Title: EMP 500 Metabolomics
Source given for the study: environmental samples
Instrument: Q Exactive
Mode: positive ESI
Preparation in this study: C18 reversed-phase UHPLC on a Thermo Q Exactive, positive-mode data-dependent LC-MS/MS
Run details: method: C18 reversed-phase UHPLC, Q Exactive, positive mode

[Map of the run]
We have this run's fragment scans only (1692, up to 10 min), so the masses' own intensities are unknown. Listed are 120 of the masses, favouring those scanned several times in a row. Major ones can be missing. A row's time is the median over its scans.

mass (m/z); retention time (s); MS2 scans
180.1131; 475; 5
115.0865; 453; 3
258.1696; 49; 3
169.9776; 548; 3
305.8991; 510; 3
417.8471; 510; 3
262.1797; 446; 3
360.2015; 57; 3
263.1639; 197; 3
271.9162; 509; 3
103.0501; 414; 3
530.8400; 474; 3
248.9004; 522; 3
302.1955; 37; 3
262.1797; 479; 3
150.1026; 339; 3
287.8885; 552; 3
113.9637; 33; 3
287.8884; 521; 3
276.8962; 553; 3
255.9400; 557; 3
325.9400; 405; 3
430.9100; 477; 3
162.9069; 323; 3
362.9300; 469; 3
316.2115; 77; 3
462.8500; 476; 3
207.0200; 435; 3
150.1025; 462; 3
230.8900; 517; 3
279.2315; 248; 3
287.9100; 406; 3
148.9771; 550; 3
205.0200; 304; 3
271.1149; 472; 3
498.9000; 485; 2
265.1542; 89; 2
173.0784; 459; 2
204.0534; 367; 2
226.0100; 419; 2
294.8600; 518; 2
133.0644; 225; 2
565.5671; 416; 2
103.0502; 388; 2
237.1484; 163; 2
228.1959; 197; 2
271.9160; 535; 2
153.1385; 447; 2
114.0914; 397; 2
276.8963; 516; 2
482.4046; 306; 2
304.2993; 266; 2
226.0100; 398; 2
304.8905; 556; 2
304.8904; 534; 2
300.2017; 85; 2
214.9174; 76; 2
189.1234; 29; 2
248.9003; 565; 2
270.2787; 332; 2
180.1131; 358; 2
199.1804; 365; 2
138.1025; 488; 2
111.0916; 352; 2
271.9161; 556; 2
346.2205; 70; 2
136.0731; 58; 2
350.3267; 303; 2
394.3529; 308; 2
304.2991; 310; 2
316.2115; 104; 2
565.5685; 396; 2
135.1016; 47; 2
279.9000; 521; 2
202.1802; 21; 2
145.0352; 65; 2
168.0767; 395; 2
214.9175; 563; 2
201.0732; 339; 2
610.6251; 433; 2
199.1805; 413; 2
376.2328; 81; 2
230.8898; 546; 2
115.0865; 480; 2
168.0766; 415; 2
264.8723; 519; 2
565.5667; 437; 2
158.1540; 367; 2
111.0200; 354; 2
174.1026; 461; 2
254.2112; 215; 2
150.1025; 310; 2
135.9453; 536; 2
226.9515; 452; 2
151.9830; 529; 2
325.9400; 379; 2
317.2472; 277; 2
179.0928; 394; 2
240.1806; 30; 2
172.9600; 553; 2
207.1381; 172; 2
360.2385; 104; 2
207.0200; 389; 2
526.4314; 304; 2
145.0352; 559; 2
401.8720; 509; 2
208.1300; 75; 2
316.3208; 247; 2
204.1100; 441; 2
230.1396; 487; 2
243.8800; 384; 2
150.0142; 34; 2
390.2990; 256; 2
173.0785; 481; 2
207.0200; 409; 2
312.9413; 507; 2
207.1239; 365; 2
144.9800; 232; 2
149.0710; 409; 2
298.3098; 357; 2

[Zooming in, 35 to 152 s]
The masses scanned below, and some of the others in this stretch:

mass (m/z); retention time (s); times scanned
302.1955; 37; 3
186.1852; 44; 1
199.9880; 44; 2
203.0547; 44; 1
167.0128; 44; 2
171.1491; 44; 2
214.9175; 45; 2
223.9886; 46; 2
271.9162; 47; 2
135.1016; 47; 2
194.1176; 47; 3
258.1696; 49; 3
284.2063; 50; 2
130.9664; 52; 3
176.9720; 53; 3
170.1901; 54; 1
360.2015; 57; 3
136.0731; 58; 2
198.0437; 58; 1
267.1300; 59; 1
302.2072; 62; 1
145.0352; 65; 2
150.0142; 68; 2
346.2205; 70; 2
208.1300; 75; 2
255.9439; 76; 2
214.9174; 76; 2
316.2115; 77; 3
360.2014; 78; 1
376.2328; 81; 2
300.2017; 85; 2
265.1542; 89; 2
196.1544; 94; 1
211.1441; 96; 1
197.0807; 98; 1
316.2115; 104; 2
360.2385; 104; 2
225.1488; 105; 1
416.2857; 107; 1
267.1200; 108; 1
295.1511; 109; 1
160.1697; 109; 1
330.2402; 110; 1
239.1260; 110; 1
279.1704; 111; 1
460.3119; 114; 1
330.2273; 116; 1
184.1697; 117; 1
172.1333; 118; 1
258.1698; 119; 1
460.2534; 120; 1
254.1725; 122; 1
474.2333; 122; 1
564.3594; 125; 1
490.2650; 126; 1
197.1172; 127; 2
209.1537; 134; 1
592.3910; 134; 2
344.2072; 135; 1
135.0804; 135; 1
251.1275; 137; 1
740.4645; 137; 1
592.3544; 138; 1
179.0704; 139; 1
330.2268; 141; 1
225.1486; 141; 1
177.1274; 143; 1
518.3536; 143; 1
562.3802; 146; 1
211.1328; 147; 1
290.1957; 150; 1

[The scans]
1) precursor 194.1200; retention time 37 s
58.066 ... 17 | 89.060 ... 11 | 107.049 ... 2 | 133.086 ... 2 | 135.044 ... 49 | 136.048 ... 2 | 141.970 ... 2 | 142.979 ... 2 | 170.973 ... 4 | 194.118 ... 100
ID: Likely formula C11H15NO2 ([M+H]+, ion C11H16NO2+). (p = 0.84).
Chance of each structure for C11H15NO2 [M+H]+: 0.20 Butyl 4-aminobenzoate, CCCCOC(=O)c1ccc(N)cc1; 0.04 pentyl pyridine-4-carboxylate, CCCCCOC(=O)c1ccncc1; 0.76 something else
Peak assignments: 58.066: C3H8N+; 107.049: C7H7O+ loss of C4H9NO; 135.044: C8H7O2+ loss of C3H9N; 194.118: C11H16NO2+ (precursor)

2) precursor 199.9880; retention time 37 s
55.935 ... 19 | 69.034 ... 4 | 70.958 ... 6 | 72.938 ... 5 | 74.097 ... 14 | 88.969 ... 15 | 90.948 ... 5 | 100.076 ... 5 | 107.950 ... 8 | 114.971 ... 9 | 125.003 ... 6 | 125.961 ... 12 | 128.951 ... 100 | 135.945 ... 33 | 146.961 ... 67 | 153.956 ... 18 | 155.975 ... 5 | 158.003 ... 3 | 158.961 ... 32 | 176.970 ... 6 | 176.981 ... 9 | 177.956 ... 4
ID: Reads as inorganic or metal-containing ion. (p = 0.80)

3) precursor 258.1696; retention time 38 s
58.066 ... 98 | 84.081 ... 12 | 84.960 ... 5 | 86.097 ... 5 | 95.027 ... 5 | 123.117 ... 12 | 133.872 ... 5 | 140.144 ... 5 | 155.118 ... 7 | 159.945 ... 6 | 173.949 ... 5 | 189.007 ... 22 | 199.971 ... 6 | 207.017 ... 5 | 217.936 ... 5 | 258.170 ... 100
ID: Likely formula C13H23NO4 ([M+H]+, ion C13H24NO4+). This scan alone may not settle the call. (p = 0.84).
Chance of each structure for C13H23NO4 [M+H]+: 0.30 4-oxo-4-(2,2,6,6-tetramethylpiperidin-4-yl)oxybutanoic acid, CC1(C)CC(OC(=O)CCC(=O)O)CC(C)(C)N1; 0.15 COC(=O)CC(=O)OC1CC(C)(C)NC(C)(C)C1; 0.55 something else
Peak assignments: 58.066: C3H8N+; 84.081: C5H10N+; 86.097: C5H12N+; 123.117: C9H15+; 140.144: C9H18N+; 258.170: C13H24NO4+ (precursor)

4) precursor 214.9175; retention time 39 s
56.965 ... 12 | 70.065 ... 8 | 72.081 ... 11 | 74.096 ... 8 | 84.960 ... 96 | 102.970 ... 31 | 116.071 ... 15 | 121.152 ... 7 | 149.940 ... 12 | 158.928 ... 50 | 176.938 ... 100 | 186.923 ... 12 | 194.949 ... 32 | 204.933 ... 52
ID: Reads as inorganic or metal-containing ion. (p = 0.80)

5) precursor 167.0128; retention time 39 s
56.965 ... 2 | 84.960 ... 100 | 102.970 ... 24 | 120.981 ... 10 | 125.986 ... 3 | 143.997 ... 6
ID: Reads as inorganic or metal-containing ion. (p = 0.80)

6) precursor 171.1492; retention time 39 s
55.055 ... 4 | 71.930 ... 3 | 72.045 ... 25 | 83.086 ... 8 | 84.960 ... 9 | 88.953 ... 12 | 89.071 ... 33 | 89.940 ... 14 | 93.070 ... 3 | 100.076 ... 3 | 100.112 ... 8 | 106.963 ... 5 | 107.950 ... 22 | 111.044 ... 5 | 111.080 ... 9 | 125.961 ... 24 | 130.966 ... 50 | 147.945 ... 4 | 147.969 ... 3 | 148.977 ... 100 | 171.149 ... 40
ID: Tentative composition C9H19N2O+. Much of the strong signal is not assigned to this ion.

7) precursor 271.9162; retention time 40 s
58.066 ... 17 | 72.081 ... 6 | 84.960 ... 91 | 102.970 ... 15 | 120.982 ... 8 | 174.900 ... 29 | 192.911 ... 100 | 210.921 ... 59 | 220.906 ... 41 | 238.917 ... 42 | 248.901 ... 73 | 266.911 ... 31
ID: Reads as inorganic or metal-containing ion. (p = 0.80)

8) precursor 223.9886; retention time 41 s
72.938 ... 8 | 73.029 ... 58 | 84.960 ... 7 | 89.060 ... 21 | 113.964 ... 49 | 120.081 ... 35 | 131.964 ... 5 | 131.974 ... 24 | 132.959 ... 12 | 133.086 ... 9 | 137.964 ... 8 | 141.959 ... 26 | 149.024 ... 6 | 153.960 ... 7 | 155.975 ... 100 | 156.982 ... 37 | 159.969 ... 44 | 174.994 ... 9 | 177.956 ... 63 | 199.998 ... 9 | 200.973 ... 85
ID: Reads as inorganic or metal-containing ion. (p = 0.80)

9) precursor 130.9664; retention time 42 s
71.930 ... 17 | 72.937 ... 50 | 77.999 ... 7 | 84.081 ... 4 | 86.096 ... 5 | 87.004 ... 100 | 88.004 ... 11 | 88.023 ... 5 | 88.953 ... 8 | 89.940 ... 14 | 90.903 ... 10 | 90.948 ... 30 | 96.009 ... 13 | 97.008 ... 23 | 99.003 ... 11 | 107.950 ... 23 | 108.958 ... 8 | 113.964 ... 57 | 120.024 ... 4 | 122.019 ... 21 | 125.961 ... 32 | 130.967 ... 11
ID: Reads as iron adduct ion (FeC2H5NO2+). (p = 0.97)

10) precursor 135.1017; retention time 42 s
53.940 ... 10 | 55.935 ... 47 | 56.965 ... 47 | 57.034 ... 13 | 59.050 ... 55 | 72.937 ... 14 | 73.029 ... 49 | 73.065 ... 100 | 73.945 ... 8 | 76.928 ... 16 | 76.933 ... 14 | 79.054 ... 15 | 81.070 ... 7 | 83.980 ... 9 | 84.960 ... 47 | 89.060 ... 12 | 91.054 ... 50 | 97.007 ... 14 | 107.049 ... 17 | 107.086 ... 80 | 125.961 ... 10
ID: Tentatively 2-(2-Ethoxyethoxy)ethanol, CCOCCOCCO (C6H14O3, [M+H]+). Much of the strong signal is not assigned to this ion.

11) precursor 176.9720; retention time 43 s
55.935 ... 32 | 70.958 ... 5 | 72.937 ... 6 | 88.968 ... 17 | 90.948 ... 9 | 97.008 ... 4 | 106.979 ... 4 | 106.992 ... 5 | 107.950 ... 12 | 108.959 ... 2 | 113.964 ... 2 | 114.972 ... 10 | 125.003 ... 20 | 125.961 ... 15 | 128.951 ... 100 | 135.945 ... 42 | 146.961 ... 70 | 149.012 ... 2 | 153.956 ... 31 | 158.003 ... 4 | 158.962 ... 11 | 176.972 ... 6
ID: Reads as inorganic or metal-containing ion. (p = 0.80)

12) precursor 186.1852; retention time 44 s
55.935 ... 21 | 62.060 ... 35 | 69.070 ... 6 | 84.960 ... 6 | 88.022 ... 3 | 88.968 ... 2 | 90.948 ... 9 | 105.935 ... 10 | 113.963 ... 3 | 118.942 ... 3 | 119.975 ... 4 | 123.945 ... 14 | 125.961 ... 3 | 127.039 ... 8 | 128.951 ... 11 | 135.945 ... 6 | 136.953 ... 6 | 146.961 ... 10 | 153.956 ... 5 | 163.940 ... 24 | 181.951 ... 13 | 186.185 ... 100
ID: Ion formula C11H24NO+; adduct and structure open. This scan alone may not settle the call.

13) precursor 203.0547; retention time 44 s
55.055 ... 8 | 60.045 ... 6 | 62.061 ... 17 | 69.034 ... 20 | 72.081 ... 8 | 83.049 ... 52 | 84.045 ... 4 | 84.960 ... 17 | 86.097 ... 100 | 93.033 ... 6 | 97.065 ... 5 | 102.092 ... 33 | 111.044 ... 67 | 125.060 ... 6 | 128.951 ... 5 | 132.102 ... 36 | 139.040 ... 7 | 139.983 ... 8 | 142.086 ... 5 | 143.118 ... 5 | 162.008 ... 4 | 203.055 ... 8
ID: By mass alone: 139.040 C7H7O3+, 125.060 C7H9O2+, 111.044 C6H7O2+, 93.033 C6H5O+, 83.049 C5H7O+, 69.034 C4H5O+, 60.045 C2H6NO+, 55.055 C4H7+. Formula: undetermined. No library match.

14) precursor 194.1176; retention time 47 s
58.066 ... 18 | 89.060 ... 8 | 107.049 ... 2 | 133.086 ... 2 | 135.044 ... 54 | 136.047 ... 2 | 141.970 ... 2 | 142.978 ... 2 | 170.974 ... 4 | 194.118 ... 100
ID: Likely formula C11H16NO2 ([M]+, ion C11H16NO2+). (p = 0.86).
Chance of each structure for C11H16NO2 [M]+: 0.57 (4-carboxyphenyl)methyl-trimethylazanium, C[N+](C)(C)Cc1ccc(C(=O)O)cc1; 0.06 (3-carboxyphenyl)methyl-trimethylazanium, C[N+](C)(C)Cc1cccc(C(=O)O)c1; 0.37 something else
Peak assignments: 58.066: C3H8N+; 107.049: C7H7O+ loss of C4H9NO; 135.044: C8H7O2+ loss of C3H9N; 194.118: C11H16NO2+ (precursor)

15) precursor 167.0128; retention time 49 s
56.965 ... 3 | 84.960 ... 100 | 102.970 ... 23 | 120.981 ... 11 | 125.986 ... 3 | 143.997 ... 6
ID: Reads as inorganic or metal-containing ion. (p = 0.80)

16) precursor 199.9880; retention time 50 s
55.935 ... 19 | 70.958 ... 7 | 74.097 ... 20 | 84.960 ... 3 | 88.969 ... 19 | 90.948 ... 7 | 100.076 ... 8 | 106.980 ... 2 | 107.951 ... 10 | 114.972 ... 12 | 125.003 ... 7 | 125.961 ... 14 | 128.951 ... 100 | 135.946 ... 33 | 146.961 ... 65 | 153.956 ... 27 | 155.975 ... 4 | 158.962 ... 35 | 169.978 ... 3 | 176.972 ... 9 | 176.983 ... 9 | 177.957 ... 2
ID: Reads as inorganic or metal-containing ion. (p = 0.80)

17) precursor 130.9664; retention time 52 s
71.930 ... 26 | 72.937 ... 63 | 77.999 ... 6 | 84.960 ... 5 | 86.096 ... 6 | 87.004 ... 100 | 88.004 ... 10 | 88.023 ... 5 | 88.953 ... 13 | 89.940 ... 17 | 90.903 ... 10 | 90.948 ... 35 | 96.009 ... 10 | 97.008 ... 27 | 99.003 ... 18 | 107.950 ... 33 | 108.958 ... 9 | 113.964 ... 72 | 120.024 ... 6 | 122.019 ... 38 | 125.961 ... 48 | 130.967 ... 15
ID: Reads as iron adduct ion (FeC2H5NO2+). (p = 0.97)

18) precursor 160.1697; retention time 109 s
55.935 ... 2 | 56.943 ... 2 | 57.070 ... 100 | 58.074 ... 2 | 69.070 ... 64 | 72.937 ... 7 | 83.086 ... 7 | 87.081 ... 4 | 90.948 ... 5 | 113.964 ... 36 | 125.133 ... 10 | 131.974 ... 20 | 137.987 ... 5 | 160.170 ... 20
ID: Ion formula C9H22NO+; adduct and structure open. (p = 0.99).
Peak assignments: 57.070: C4H9+; 69.070: C5H9+; 83.086: C6H11+; 87.081: C5H11O+ loss of C4H11N; 125.133: C9H17+ loss of H2O + NH3; 160.170: C9H22NO+ (precursor)

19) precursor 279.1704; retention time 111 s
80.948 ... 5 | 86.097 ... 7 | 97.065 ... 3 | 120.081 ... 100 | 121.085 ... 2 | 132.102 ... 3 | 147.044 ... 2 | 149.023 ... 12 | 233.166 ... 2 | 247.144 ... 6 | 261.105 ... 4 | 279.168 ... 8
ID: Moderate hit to H-Phe-Leu-OH, CC(C)CC(NC(=O)C(N)Cc1ccccc1)C(=O)O; C15H22N2O3 as [M+H]+. The formula is firmer than the structure. Could also be Phenylalanylisoleucine (CCC(C)C(NC(=O)C(N)Cc1ccccc1)C(=O)O). Belongs to Organic acids and derivatives / Carboxylic acids and derivatives.
Peak assignments: 86.097: C5H12N+; 120.081: C8H10N+; 132.102: C6H14NO2+; 233.166: C14H21N2O+ loss of CH2O2; 279.168: C15H23N2O3+ (precursor)

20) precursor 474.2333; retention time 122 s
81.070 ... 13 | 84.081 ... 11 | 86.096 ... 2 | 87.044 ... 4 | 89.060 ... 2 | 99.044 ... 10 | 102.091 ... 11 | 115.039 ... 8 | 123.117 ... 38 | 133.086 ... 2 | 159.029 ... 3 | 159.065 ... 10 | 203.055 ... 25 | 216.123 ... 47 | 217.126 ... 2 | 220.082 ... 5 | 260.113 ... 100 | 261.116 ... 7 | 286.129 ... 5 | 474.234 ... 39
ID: Tentative composition C22H36NO10+. (p = 0.70).
Peak assignments: 81.070: C6H9+; 84.081: C5H10N+; 87.044: C4H7O2+; 99.044: C5H7O2+; 102.091: C5H12NO+; 115.039: C5H7O3+; 123.117: C9H15+; 159.065: C7H11O4+; 203.055: C8H11O6+; 216.123: C10H18NO4+; 220.082: C8H14NO6+; 260.113: C11H18NO6+; 286.129: C13H20NO6+; 474.234: C22H36NO10+ (precursor)

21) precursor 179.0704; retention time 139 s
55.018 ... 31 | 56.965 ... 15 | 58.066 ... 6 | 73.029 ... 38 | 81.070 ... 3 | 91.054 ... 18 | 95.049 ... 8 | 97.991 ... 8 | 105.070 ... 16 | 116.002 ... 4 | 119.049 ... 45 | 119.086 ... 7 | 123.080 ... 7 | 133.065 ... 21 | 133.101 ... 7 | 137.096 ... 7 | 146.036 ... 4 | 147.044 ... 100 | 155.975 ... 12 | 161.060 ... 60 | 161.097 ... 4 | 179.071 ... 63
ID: Likely formula C10H10O3 ([M+H]+, ion C10H11O3+). (p = 0.94).
Chance of each structure for C10H10O3 [M+H]+: 0.16 Coniferyl aldehyde, COc1cc(C=CC=O)ccc1O; 0.05 3-(3-hydroxy-4-methoxyphenyl)prop-2-enal, COc1ccc(C=CC=O)cc1O; 0.05 Methyl 4-hydroxycinnamate, COC(=O)C=Cc1ccc(O)cc1; 0.74 something else
Peak assignments: 55.018: C3H3O+; 73.029: C3H5O2+; 91.054: C7H7+ loss of C3H4O3; 95.049: C6H7O+ loss of C4H4O2; 105.070: C8H9+ loss of C2H2O3; 119.049: C8H7O+ loss of C2H4O2; 123.080: C8H11O+ loss of C2O2; 133.065: C9H9O+ loss of CH2O2; 147.044: C9H7O2+ loss of CH4O; 161.060: C10H9O2+ loss of H2O; 179.071: C10H11O3+ (precursor)

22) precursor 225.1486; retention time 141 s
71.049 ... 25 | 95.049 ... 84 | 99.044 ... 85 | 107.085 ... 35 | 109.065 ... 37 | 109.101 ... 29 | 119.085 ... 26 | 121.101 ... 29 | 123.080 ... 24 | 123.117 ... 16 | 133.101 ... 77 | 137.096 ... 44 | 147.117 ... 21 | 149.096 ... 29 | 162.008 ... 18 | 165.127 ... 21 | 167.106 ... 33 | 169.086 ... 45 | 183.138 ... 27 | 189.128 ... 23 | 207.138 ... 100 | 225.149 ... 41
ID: Likely formula C13H20O3 ([M+H]+, ion C13H21O3+). (p = 0.92).
Peak assignments: 71.049: C4H7O+; 95.049: C6H7O+; 99.044: C5H7O2+; 107.085: C8H11+; 109.065: C7H9O+; 109.101: C8H13+; 119.085: C9H11+; 121.101: C9H13+; 123.080: C8H11O+; 123.117: C9H15+; 133.101: C10H13+ loss of C3H8O3; 137.096: C9H13O+ loss of C4H8O2; 147.117: C11H15+ loss of C2H6O3; 149.096: C10H13O+ loss of C3H8O2; 165.127: C11H17O+ loss of C2H4O2; 167.106: C10H15O2+ loss of C3H6O; 169.086: C9H13O3+ loss of C4H8; 183.138: C11H19O2+ loss of C2H2O; 189.128: C13H17O+ loss of 2 H2O; 207.138: C13H19O2+ loss of H2O; 225.149: C13H21O3+ (precursor)

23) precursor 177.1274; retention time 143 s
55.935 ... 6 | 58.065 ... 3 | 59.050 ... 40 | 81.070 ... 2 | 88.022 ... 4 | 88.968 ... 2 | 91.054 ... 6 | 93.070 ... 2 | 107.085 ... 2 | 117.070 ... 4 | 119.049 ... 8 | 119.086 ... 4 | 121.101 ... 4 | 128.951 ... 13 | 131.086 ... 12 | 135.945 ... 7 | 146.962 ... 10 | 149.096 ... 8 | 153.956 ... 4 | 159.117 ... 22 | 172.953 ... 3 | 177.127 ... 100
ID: Ion formula C12H17O+; adduct and structure open. (p = 0.99).
Peak assignments: 59.050: C3H7O+; 81.070: C6H9+ loss of C6H8O; 91.054: C7H7+ loss of C5H10O; 107.085: C8H11+ loss of C4H6O; 117.070: C9H9+ loss of C3H8O; 119.049: C8H7O+ loss of C4H10; 119.086: C9H11+ loss of C3H6O; 121.101: C9H13+ loss of C3H4O; 131.086: C10H11+ loss of C2H6O; 149.096: C10H13O+ loss of C2H4; 159.117: C12H15+ loss of H2O; 177.127: C12H17O+ (precursor)

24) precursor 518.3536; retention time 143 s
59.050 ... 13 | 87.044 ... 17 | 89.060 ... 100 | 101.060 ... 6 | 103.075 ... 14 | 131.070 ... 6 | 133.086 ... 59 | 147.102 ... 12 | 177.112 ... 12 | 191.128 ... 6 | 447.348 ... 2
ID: Likely formula C23H48O11 ([M+NH4]+, ion C23H52NO11+). (p = 0.97). Class: Organooxygen compounds.
Peak assignments: 59.050: C3H7O+; 87.044: C4H7O2+; 89.060: C4H9O2+; 101.060: C5H9O2+; 103.075: C5H11O2+; 131.070: C6H11O3+; 133.086: C6H13O3+; 147.102: C7H15O3+; 177.112: C8H17O4+; 191.128: C9H19O4+

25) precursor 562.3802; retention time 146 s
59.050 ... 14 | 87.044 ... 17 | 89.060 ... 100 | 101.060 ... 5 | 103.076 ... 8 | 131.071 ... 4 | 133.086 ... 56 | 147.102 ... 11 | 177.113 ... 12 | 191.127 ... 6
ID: Likely formula C25H52O12 ([M+NH4]+, ion C25H56NO12+). (p = 0.99). Class: Organooxygen compounds.
Chance of each structure for C25H52O12 [M+NH4]+: 0.06 CC(C)OCCOCCOCCOCCOCCOCCOCCOCCOCCOCCOCCO; 0.05 CCOCCOCCOCCOCCOCCOCCOCCOCCOCCOCCOCCOC; 0.04 CC(COCCOCCOCCOCCOCCO)OCC(C)OCC(C)OCCOCCOCCO (in silico); 0.85 something else
Peak assignments: 59.050: C3H7O+; 87.044: C4H7O2+; 89.060: C4H9O2+; 101.060: C5H9O2+; 103.076: C5H11O2+; 131.071: C6H11O3+; 133.086: C6H13O3+; 147.102: C7H15O3+; 177.113: C8H17O4+; 191.127: C9H19O4+

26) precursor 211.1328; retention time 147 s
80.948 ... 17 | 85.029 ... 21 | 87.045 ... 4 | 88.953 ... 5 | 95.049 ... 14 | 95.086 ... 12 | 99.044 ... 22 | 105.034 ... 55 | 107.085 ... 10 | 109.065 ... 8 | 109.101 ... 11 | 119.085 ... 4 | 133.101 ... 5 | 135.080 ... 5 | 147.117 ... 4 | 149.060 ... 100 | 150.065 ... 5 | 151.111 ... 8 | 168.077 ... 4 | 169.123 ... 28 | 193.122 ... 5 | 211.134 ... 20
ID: Ion formula C12H19O3+; adduct and structure open. (p = 1.00).
Peak assignments: 85.029: C4H5O2+; 95.049: C6H7O+; 95.086: C7H11+; 99.044: C5H7O2+; 105.034: C7H5O+; 107.085: C8H11+; 109.065: C7H9O+; 109.101: C8H13+; 119.085: C9H11+ loss of C3H8O3; 133.101: C10H13+ loss of C2H6O3; 135.080: C9H11O+ loss of C3H8O2; 147.117: C11H15+ loss of CH2O2 + H2O; 149.060: C9H9O2+; 151.111: C10H15O+ loss of C2H4O2; 169.123: C10H17O2+ loss of C2H2O; 193.122: C12H17O2+ loss of H2O; 211.134: C12H19O3+ (precursor)

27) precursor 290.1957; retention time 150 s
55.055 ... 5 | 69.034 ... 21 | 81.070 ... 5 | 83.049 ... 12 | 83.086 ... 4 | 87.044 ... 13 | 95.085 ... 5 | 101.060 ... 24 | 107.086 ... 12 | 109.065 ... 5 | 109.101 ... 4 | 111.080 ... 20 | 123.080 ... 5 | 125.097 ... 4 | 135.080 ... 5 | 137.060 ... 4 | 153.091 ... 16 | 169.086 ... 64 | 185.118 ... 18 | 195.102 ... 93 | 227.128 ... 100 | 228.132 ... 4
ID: Likely formula C14H24O5 ([M+NH4]+, ion C14H28NO5+). (p = 0.95).
Peak assignments: 55.055: C4H7+; 69.034: C4H5O+; 81.070: C6H9+; 83.049: C5H7O+; 83.086: C6H11+; 87.044: C4H7O2+; 95.085: C7H11+; 101.060: C5H9O2+; 107.086: C8H11+; 109.065: C7H9O+; 109.101: C8H13+; 111.080: C7H11O+; 123.080: C8H11O+; 125.097: C8H13O+; 135.080: C9H11O+; 137.060: C8H9O2+; 153.091: C9H13O2+; 185.118: C10H17O3+; 195.102: C11H15O3+; 227.128: C12H19O4+

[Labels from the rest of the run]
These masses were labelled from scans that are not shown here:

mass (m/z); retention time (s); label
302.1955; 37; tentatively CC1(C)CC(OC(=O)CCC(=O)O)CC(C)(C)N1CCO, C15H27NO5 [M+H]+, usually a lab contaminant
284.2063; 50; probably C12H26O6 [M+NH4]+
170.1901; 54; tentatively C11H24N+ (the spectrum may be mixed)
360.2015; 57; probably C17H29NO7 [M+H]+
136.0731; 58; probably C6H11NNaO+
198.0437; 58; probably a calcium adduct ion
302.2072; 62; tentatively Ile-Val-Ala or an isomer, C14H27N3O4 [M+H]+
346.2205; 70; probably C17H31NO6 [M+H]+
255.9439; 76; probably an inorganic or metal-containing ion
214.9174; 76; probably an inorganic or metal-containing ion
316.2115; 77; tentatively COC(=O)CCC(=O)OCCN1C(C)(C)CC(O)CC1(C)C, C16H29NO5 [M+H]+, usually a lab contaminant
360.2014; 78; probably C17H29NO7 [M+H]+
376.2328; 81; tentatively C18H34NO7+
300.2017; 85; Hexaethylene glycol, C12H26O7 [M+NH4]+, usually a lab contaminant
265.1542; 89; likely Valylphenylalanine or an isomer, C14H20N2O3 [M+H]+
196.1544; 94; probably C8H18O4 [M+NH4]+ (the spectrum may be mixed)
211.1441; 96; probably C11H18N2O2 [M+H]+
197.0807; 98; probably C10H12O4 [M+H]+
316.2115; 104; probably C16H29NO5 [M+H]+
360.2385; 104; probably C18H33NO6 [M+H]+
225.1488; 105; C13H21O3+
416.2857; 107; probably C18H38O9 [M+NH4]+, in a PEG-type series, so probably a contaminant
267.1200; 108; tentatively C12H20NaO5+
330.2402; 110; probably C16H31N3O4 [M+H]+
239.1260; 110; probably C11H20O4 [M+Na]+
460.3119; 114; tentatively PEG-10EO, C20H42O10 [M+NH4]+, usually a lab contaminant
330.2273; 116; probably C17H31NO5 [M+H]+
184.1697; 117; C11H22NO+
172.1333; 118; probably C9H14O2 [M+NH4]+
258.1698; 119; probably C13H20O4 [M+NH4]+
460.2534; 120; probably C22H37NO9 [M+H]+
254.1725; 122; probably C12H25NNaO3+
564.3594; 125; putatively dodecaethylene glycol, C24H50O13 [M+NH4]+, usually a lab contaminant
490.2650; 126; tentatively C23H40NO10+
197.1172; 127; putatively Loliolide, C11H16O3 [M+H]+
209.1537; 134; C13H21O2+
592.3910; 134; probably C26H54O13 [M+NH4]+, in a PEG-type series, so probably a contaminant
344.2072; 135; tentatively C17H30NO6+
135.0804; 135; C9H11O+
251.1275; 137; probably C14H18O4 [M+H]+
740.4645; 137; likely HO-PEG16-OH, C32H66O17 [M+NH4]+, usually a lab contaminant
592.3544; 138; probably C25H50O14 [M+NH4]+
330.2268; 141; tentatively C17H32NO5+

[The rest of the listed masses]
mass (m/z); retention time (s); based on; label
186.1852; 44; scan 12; probably C11H24NO+
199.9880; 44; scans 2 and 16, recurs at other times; probably an inorganic or metal-containing ion (perhaps background, or a peak's tail)
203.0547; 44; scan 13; no label
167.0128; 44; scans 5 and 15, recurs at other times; probably an inorganic or metal-containing ion (perhaps background, or a peak's tail)
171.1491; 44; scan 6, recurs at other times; tentatively C9H19N2O+ (the spectrum may be mixed) (perhaps background, or a peak's tail)
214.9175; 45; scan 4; probably an inorganic or metal-containing ion
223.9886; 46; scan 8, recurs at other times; probably an inorganic or metal-containing ion (perhaps background, or a peak's tail)
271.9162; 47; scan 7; probably an inorganic or metal-containing ion
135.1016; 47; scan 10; tentatively 2-(2-Ethoxyethoxy)ethanol, C6H14O3 [M+H]+ (the spectrum may be mixed), usually a lab contaminant
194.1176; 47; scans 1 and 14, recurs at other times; probably C11H15NO2 [M+H]+ (perhaps background, or a peak's tail)
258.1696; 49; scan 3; probably C13H23NO4 [M+H]+
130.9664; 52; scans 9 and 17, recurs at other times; probably an iron adduct ion (perhaps background, or a peak's tail)
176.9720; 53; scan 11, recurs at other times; probably an inorganic or metal-containing ion (perhaps background, or a peak's tail)
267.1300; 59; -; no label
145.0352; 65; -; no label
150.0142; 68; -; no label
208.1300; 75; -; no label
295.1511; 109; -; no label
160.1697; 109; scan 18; C9H22NO+
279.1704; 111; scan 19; tentatively H-Phe-Leu-OH or an isomer, C15H22N2O3 [M+H]+
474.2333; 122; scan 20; tentatively C22H36NO10+
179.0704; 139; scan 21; probably C10H10O3 [M+H]+
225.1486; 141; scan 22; probably C13H20O3 [M+H]+
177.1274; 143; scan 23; C12H17O+
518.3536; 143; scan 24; probably C23H48O11 [M+NH4]+
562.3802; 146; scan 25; probably C25H52O12 [M+NH4]+
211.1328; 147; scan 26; C12H19O3+
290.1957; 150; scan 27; probably C14H24O5 [M+NH4]+